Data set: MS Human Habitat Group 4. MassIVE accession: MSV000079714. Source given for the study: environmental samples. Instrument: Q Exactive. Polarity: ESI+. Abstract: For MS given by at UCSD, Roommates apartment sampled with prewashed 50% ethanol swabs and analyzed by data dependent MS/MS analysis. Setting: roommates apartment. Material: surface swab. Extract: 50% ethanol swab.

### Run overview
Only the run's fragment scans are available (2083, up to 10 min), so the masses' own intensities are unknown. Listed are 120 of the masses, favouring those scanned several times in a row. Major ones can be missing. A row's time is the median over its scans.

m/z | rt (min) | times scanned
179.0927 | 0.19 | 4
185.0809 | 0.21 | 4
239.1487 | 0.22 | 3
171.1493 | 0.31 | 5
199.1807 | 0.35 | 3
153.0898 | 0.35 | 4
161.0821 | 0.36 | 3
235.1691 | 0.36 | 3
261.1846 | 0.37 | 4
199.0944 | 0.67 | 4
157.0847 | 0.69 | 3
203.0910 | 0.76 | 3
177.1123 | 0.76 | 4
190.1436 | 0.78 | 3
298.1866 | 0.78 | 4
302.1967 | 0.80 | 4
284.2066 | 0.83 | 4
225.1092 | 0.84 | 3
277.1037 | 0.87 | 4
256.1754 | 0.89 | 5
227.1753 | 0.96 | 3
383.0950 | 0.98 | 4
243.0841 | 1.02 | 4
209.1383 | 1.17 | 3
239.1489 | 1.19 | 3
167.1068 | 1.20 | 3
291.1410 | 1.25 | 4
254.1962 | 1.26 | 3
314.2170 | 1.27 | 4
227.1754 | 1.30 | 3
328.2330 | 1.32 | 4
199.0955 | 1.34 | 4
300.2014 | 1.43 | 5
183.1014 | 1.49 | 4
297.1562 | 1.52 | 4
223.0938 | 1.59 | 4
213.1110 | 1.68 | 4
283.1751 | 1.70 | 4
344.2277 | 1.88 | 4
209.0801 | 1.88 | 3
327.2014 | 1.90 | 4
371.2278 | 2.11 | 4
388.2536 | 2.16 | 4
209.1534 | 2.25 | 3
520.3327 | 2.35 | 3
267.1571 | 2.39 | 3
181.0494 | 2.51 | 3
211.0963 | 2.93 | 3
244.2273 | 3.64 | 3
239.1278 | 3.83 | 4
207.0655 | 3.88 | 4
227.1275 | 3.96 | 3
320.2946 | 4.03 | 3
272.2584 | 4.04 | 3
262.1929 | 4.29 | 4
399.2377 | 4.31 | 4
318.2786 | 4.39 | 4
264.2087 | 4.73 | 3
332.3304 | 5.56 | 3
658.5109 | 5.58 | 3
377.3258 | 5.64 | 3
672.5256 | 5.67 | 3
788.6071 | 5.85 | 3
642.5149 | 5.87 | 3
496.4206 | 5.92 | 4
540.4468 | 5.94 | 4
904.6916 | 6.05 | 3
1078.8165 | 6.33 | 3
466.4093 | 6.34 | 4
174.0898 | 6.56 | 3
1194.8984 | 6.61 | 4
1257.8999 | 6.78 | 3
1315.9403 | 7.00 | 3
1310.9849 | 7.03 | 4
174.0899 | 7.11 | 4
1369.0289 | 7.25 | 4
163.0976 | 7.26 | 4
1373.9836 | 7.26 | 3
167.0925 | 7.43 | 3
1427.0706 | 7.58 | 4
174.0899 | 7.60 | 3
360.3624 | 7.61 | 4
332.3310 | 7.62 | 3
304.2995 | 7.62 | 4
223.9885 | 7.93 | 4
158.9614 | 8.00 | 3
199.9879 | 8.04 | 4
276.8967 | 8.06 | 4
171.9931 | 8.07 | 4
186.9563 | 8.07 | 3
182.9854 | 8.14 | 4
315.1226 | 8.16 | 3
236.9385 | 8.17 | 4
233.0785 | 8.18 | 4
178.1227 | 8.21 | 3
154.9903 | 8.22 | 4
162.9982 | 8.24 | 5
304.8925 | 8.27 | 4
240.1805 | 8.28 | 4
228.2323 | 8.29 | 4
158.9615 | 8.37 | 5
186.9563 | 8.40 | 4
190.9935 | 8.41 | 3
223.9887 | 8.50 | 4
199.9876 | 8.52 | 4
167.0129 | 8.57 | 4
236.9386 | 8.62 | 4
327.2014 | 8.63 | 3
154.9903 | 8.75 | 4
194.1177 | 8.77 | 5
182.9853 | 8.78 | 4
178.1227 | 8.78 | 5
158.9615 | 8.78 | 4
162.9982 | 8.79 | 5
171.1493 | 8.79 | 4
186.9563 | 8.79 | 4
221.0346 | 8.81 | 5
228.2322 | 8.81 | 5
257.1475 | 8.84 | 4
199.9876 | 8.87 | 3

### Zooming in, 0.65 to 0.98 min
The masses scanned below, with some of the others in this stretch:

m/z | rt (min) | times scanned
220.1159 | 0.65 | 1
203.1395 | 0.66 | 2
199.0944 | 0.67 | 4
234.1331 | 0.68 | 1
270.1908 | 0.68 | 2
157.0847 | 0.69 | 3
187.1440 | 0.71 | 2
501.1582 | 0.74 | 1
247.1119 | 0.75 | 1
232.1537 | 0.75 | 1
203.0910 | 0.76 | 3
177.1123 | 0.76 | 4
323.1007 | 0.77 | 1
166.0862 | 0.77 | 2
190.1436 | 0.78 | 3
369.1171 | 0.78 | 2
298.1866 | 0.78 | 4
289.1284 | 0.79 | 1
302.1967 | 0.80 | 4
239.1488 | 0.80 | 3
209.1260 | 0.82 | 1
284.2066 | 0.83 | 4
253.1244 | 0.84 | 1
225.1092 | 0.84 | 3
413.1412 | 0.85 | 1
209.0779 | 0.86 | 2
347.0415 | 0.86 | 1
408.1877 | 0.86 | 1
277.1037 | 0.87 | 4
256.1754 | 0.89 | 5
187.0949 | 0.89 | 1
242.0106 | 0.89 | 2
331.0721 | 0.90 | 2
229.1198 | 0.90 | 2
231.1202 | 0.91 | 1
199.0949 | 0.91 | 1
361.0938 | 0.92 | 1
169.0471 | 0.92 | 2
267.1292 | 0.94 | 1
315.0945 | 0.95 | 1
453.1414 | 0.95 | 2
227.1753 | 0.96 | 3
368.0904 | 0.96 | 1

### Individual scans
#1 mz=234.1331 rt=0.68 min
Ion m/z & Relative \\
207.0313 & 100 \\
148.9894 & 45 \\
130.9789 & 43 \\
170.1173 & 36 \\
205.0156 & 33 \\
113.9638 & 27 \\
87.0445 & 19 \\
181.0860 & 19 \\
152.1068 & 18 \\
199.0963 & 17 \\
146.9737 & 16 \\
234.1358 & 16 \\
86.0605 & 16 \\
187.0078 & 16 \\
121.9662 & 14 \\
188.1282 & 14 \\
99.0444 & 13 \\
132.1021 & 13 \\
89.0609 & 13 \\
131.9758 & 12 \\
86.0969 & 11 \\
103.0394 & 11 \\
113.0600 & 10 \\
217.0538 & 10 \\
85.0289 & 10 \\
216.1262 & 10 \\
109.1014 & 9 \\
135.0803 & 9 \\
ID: Ion formula C10H20NO5+; adduct and structure open. A better scan would help confirm this. Much of the strong signal is not assigned to this ion.

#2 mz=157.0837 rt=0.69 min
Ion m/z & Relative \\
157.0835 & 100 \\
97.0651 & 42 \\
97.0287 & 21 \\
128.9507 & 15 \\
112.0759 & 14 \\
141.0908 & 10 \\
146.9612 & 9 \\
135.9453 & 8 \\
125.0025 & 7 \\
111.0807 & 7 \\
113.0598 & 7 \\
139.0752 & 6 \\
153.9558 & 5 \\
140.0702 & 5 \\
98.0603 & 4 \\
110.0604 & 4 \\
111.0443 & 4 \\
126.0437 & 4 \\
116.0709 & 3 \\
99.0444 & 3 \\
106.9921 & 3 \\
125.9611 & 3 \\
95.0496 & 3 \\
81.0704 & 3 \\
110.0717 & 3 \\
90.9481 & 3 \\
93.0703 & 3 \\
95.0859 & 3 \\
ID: Tentative composition C6H14NaO3+. This spectrum alone may not be enough to confirm it.

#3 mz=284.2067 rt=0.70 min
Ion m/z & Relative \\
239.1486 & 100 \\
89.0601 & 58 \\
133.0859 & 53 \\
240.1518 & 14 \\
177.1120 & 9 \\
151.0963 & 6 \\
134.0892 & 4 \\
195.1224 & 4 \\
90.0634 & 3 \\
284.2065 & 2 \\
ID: Tentatively 3,6,9,12,15-Pentaoxaheptadecan-1-ol, CCOCCOCCOCCOCCOCCO (C12H26O6, [M+NH4]+). Confidence 0.55. Class: Organooxygen compounds.
Possible structures for C12H26O6 [M+NH4]+ (probability): 3,6,9,12,15-Pentaoxaheptadecan-1-ol, CCOCCOCCOCCOCCOCCO (0.55); something else (0.45)
Annotated peaks: 89.0601 C4H9O2+; 151.0963 C6H15O4+; 195.1224 C8H19O5+; 239.1486 C10H23O6+; 284.2065 C12H30NO6+ precursor

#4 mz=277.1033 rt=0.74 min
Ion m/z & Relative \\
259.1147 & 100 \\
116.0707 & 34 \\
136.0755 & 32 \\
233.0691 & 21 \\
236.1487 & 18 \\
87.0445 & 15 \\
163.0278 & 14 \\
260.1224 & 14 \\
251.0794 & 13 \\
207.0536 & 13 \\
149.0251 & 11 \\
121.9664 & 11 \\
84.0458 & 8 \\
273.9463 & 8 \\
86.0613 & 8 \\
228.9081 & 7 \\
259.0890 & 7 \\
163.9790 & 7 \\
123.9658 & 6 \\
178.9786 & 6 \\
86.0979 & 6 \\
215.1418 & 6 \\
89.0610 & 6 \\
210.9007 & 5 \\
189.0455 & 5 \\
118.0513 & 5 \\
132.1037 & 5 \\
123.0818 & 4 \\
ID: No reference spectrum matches. No confident formula. By mass alone: 116.0707 C5H10NO2+, 87.0445 C4H7O2+.

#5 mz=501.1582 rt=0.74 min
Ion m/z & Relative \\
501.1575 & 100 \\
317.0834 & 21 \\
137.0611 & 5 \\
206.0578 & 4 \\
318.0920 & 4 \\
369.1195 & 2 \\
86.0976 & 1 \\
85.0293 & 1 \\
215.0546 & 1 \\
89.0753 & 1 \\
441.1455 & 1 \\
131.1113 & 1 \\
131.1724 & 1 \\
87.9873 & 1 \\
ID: Tentatively COc1cc(OC)c(OC2OC(COC3OCC(O)(CO)C3O)C(O)C(O)C2O)c(OC)c1 or a related isomer (C20H30O13, [M+Na]+). Confidence 0.50. Class: Organooxygen compounds.
Annotated peaks: 85.0293 C4H5O2+; 206.0578 C11H10O4+•; 215.0546 C9H11O6+; 317.0834 C11H18NaO9+; 369.1195 C17H21O9+; 501.1575 C20H30NaO13+ precursor

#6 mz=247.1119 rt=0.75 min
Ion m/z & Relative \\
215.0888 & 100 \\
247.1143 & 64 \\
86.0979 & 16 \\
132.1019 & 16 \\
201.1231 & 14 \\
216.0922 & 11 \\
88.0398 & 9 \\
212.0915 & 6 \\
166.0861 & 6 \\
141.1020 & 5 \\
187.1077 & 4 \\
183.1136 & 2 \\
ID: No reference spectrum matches. No confident formula. By mass alone: 132.1019 C6H14NO2+, 88.0398 C3H6NO2+.

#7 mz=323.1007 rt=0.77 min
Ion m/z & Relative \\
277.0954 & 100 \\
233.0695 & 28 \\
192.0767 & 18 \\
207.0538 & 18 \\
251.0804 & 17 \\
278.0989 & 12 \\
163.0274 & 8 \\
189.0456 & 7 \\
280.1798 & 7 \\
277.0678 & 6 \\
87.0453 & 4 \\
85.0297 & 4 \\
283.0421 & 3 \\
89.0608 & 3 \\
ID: Reads as metal adduct ion. Confidence 0.51.

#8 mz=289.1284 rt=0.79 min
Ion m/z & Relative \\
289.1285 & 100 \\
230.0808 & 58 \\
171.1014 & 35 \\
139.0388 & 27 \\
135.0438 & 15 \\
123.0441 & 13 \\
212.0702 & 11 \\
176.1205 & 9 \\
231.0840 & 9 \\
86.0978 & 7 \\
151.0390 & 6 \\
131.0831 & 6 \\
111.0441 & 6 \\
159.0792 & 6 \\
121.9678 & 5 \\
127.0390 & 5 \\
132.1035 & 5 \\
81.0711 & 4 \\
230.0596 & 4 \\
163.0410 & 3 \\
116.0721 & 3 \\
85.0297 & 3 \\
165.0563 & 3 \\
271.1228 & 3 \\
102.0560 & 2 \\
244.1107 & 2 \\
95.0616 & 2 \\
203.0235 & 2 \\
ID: C14H17N4O3+; most likely C14H16N4O3 as [M+H]+. No structure assigned. Confidence 0.74.
Annotated peaks: 102.0560 C4H8NO2+; 111.0441 C6H7O2+; 123.0441 C7H7O2+; 127.0390 C6H7O3+; 135.0438 C8H7O2+; 139.0388 C7H7O3+; 151.0390 C8H7O3+; 176.1205 C12H16O+•; 212.0702 C13H10NO2+; 230.0808 C13H12NO3+; 289.1285 C14H17N4O3+ precursor

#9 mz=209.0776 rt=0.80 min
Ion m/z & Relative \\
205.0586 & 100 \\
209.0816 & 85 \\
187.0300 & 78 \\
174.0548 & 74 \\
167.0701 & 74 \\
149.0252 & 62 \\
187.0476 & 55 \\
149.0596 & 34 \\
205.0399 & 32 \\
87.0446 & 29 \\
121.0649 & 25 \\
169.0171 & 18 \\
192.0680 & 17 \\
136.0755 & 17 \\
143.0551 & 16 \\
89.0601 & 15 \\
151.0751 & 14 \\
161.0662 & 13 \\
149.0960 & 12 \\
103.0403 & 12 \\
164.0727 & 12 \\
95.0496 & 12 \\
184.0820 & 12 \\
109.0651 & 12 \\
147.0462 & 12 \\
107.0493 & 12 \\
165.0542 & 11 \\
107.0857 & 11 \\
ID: Tentative composition C9H14NaO4+. A better scan would help confirm this.

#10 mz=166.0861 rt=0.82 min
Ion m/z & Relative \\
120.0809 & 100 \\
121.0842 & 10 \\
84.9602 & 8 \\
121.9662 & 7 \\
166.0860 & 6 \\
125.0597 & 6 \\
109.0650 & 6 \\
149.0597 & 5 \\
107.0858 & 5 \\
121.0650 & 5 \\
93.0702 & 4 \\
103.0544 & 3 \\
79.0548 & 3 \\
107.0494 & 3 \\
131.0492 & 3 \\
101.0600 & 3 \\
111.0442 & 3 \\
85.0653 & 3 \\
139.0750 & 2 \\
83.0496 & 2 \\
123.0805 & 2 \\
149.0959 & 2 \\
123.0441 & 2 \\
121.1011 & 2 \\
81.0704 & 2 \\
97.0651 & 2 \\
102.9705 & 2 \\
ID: Level 3: C9H11NO2 | [M+H]+ | Phenylalanine or isomer | NC(Cc1ccccc1)C(=O)O. Compound class: Carboxylic acids and derivatives.
Annotated peaks: 79.0548 C6H7+; 93.0702 C7H9+; 103.0544 C8H7+; 107.0494 C7H7O+; 120.0809 C8H10N+; 131.0492 C9H7O+; 149.0597 C9H9O2+; 166.0860 C9H12NO2+ precursor

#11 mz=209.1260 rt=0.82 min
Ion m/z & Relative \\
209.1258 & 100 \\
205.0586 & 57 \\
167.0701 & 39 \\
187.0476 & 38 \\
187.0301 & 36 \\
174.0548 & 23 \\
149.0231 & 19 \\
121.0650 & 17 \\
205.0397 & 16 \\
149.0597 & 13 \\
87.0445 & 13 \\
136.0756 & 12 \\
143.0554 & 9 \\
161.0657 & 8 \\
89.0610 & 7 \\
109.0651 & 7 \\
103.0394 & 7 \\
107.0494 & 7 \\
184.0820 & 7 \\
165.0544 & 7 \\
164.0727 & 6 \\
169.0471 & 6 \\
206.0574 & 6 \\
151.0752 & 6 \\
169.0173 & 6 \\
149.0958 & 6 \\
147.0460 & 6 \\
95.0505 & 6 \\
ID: Ion formula C9H18N2NaO2+; adduct and structure open. Another ion of the same compound would help confirm this. Much of the strong signal is not assigned to this ion.

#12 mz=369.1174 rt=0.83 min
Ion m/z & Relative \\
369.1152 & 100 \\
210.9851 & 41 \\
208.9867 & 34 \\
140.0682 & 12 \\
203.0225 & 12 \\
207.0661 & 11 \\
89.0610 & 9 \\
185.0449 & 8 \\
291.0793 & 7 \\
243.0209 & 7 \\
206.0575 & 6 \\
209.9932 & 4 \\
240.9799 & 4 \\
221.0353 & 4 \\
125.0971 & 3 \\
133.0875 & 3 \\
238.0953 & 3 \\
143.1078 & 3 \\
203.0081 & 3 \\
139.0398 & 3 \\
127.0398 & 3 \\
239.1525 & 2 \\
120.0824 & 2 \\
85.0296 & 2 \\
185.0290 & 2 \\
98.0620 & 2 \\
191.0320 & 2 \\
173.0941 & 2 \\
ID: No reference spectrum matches. No confident formula. Losses from the precursor: C6H10O5 to 207.0661. By mass alone: 139.0398 C7H7O3+, 127.0398 C6H7O3+.

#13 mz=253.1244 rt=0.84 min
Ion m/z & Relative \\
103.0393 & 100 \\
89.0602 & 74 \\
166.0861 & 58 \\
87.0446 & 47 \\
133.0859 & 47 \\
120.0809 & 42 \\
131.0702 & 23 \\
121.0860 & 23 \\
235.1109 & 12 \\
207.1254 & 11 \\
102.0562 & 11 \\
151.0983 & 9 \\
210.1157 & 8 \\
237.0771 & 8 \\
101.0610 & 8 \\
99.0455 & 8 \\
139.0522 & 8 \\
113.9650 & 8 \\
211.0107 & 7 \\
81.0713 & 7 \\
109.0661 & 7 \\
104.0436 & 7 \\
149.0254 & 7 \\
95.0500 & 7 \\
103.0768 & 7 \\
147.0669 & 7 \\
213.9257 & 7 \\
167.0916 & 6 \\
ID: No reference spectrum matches. No confident formula. By mass alone: 89.0602 C4H9O2+, 87.0446 C4H7O2+.

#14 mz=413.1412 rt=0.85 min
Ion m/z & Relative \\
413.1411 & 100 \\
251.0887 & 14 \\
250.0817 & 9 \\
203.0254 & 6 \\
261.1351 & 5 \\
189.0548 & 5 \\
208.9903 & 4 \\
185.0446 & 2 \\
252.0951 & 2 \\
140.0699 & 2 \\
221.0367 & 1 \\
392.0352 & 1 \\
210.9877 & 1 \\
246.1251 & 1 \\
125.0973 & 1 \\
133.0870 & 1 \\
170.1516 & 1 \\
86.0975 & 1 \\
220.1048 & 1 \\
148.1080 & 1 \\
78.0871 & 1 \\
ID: C17H26NaO10+; most likely C17H26O10 as [M+Na]+. No structure assigned. A better scan would help confirm this. Confidence 0.88.
Possible structures for C17H26O10 [M+Na]+ (probability): COc1cc(CC(O)CO)cc(OC)c1OC1OC(CO)C(O)C(O)C1O (0.40); something else (0.60)
Annotated peaks: 185.0446 C8H9O5+; 189.0548 C11H9O3+; 250.0817 C11H15NaO5+•; 251.0887 C11H16NaO5+; 413.1411 C17H26NaO10+ precursor

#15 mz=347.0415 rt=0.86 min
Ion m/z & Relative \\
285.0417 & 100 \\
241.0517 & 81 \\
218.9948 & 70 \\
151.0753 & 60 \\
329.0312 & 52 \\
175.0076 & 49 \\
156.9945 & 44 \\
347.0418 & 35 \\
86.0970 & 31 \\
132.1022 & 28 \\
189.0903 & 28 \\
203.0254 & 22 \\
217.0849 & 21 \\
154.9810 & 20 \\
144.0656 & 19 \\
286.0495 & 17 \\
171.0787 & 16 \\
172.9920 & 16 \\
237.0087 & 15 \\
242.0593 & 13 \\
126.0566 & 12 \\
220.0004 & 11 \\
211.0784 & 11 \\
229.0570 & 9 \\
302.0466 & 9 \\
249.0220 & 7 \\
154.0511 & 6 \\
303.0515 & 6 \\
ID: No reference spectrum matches. No confident formula. Losses from the precursor: H2O to 329.0312. By mass alone: 144.0656 C6H10NO3+, 132.1022 C6H14NO2+, 86.0970 C5H12N+.

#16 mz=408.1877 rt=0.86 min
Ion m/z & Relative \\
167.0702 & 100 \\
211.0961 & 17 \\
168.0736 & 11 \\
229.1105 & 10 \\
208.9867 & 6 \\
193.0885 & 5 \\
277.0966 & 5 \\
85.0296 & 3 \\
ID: Tentatively COc1cc(CC(O)CO)cc(OC)c1OC1OC(CO)C(O)C(O)C1O or a related isomer (C17H26O10, [M+NH4]+). Confidence 0.53.
Annotated peaks: 167.0702 C9H11O3+; 211.0961 C11H15O4+; 229.1105 C14H15NO2+•

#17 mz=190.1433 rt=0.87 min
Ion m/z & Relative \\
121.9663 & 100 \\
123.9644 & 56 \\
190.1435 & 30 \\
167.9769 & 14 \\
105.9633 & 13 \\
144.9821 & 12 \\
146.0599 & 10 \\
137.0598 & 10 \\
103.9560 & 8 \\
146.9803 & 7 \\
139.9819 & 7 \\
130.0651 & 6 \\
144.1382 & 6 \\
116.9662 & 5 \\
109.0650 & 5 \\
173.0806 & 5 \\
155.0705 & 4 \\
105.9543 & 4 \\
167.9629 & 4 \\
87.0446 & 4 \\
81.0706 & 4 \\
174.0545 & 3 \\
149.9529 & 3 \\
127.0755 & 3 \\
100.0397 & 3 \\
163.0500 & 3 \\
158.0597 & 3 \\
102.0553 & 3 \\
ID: Tentative composition C9H20NO3+. Much of the strong signal is not assigned to this ion.

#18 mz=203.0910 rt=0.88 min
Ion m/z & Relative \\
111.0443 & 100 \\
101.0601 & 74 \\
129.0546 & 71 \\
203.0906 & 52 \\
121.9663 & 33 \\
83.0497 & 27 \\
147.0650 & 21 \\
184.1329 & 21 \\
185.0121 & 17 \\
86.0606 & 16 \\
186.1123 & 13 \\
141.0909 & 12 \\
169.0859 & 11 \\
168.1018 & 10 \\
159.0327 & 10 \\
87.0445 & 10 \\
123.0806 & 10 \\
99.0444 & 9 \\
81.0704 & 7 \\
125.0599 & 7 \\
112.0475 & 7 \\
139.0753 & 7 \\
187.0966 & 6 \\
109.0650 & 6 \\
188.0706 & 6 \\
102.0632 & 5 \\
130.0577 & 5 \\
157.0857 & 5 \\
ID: Ion formula C9H15O5+; adduct and structure open. Confidence 0.98.
Annotated peaks: 81.0704 C6H9+; 83.0497 C5H7O+; 87.0445 C4H7O2+; 99.0444 C5H7O2+; 101.0601 C5H9O2+; 109.0650 C7H9O+; 111.0443 C6H7O2+; 123.0806 C8H11O+; 125.0599 C7H9O2+; 129.0546 C6H9O3+; 139.0753 C8H11O2+; 141.0909 C8H13O2+; 147.0650 C6H11O4+; 157.0857 C8H13O3+; 203.0906 C9H15O5+ precursor

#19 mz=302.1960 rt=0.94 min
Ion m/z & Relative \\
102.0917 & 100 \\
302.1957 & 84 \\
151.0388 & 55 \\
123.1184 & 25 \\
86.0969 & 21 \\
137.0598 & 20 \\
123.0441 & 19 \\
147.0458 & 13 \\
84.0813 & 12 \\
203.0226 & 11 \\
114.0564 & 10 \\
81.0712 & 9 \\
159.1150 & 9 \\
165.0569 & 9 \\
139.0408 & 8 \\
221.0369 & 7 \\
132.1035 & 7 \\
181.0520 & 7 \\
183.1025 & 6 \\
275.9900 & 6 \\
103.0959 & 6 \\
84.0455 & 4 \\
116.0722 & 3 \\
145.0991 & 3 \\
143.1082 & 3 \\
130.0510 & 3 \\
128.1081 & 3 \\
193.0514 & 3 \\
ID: Tentatively CC1(C)CC(OC(=O)CCC(=O)O)CC(C)(C)N1CCO (C15H27NO5, [M+H]+). Confidence 0.68.
Possible structures for C15H27NO5 [M+H]+ (probability): CC1(C)CC(OC(=O)CCC(=O)O)CC(C)(C)N1CCO (0.68); something else (0.32)
Annotated peaks: 84.0813 C5H10N+; 86.0969 C5H12N+; 102.0917 C5H12NO+; 123.0441 C7H7O2+; 137.0598 C8H9O2+; 151.0388 C8H7O3+; 183.1025 C10H15O3+; 302.1957 C15H28NO5+ precursor

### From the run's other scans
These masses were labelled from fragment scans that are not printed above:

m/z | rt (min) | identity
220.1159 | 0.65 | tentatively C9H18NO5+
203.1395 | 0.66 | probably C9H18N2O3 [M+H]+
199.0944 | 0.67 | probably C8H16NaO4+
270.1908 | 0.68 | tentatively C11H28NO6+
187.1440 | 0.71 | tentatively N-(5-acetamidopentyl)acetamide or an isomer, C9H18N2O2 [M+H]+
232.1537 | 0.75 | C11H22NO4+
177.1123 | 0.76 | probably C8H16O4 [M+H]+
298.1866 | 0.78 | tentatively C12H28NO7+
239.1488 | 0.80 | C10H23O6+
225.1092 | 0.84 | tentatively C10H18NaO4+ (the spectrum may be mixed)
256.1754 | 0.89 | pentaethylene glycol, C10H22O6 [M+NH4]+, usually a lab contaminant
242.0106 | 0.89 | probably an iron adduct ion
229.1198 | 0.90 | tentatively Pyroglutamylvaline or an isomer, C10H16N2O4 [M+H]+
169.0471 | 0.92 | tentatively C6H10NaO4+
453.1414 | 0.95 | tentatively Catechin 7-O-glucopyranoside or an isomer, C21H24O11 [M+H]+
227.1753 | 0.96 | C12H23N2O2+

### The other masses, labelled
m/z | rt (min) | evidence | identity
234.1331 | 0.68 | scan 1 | probably C10H20NO5+ (the spectrum may be mixed)
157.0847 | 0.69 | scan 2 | tentatively C6H14NaO3+
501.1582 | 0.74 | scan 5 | tentatively COc1cc(OC)c(OC2OC(COC3OCC(O)(CO)C3O)C(O)C(O)C2O)c(OC)c1 or an isomer, C20H30O13 [M+Na]+
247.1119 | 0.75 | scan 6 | no label
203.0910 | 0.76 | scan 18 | C9H15O5+
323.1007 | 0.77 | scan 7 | probably a metal adduct ion
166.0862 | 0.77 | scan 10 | tentatively Phenylalanine or an isomer, C9H11NO2 [M+H]+
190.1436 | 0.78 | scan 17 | tentatively C9H20NO3+ (the spectrum may be mixed)
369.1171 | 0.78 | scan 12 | no label
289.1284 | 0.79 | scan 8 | probably C14H16N4O3 [M+H]+
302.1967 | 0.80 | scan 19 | tentatively CC1(C)CC(OC(=O)CCC(=O)O)CC(C)(C)N1CCO, C15H27NO5 [M+H]+, usually a lab contaminant
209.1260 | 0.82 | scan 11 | probably C9H18N2NaO2+ (the spectrum may be mixed)
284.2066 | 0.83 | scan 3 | tentatively 3,6,9,12,15-Pentaoxaheptadecan-1-ol, C12H26O6 [M+NH4]+, usually a lab contaminant
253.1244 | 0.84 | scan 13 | no label
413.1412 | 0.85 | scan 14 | probably C17H26O10 [M+Na]+
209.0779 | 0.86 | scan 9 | tentatively C9H14NaO4+
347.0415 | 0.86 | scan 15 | no label
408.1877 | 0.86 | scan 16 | tentatively COc1cc(CC(O)CO)cc(OC)c1OC1OC(CO)C(O)C(O)C1O or an isomer, C17H26O10 [M+NH4]+
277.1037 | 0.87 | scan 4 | no label
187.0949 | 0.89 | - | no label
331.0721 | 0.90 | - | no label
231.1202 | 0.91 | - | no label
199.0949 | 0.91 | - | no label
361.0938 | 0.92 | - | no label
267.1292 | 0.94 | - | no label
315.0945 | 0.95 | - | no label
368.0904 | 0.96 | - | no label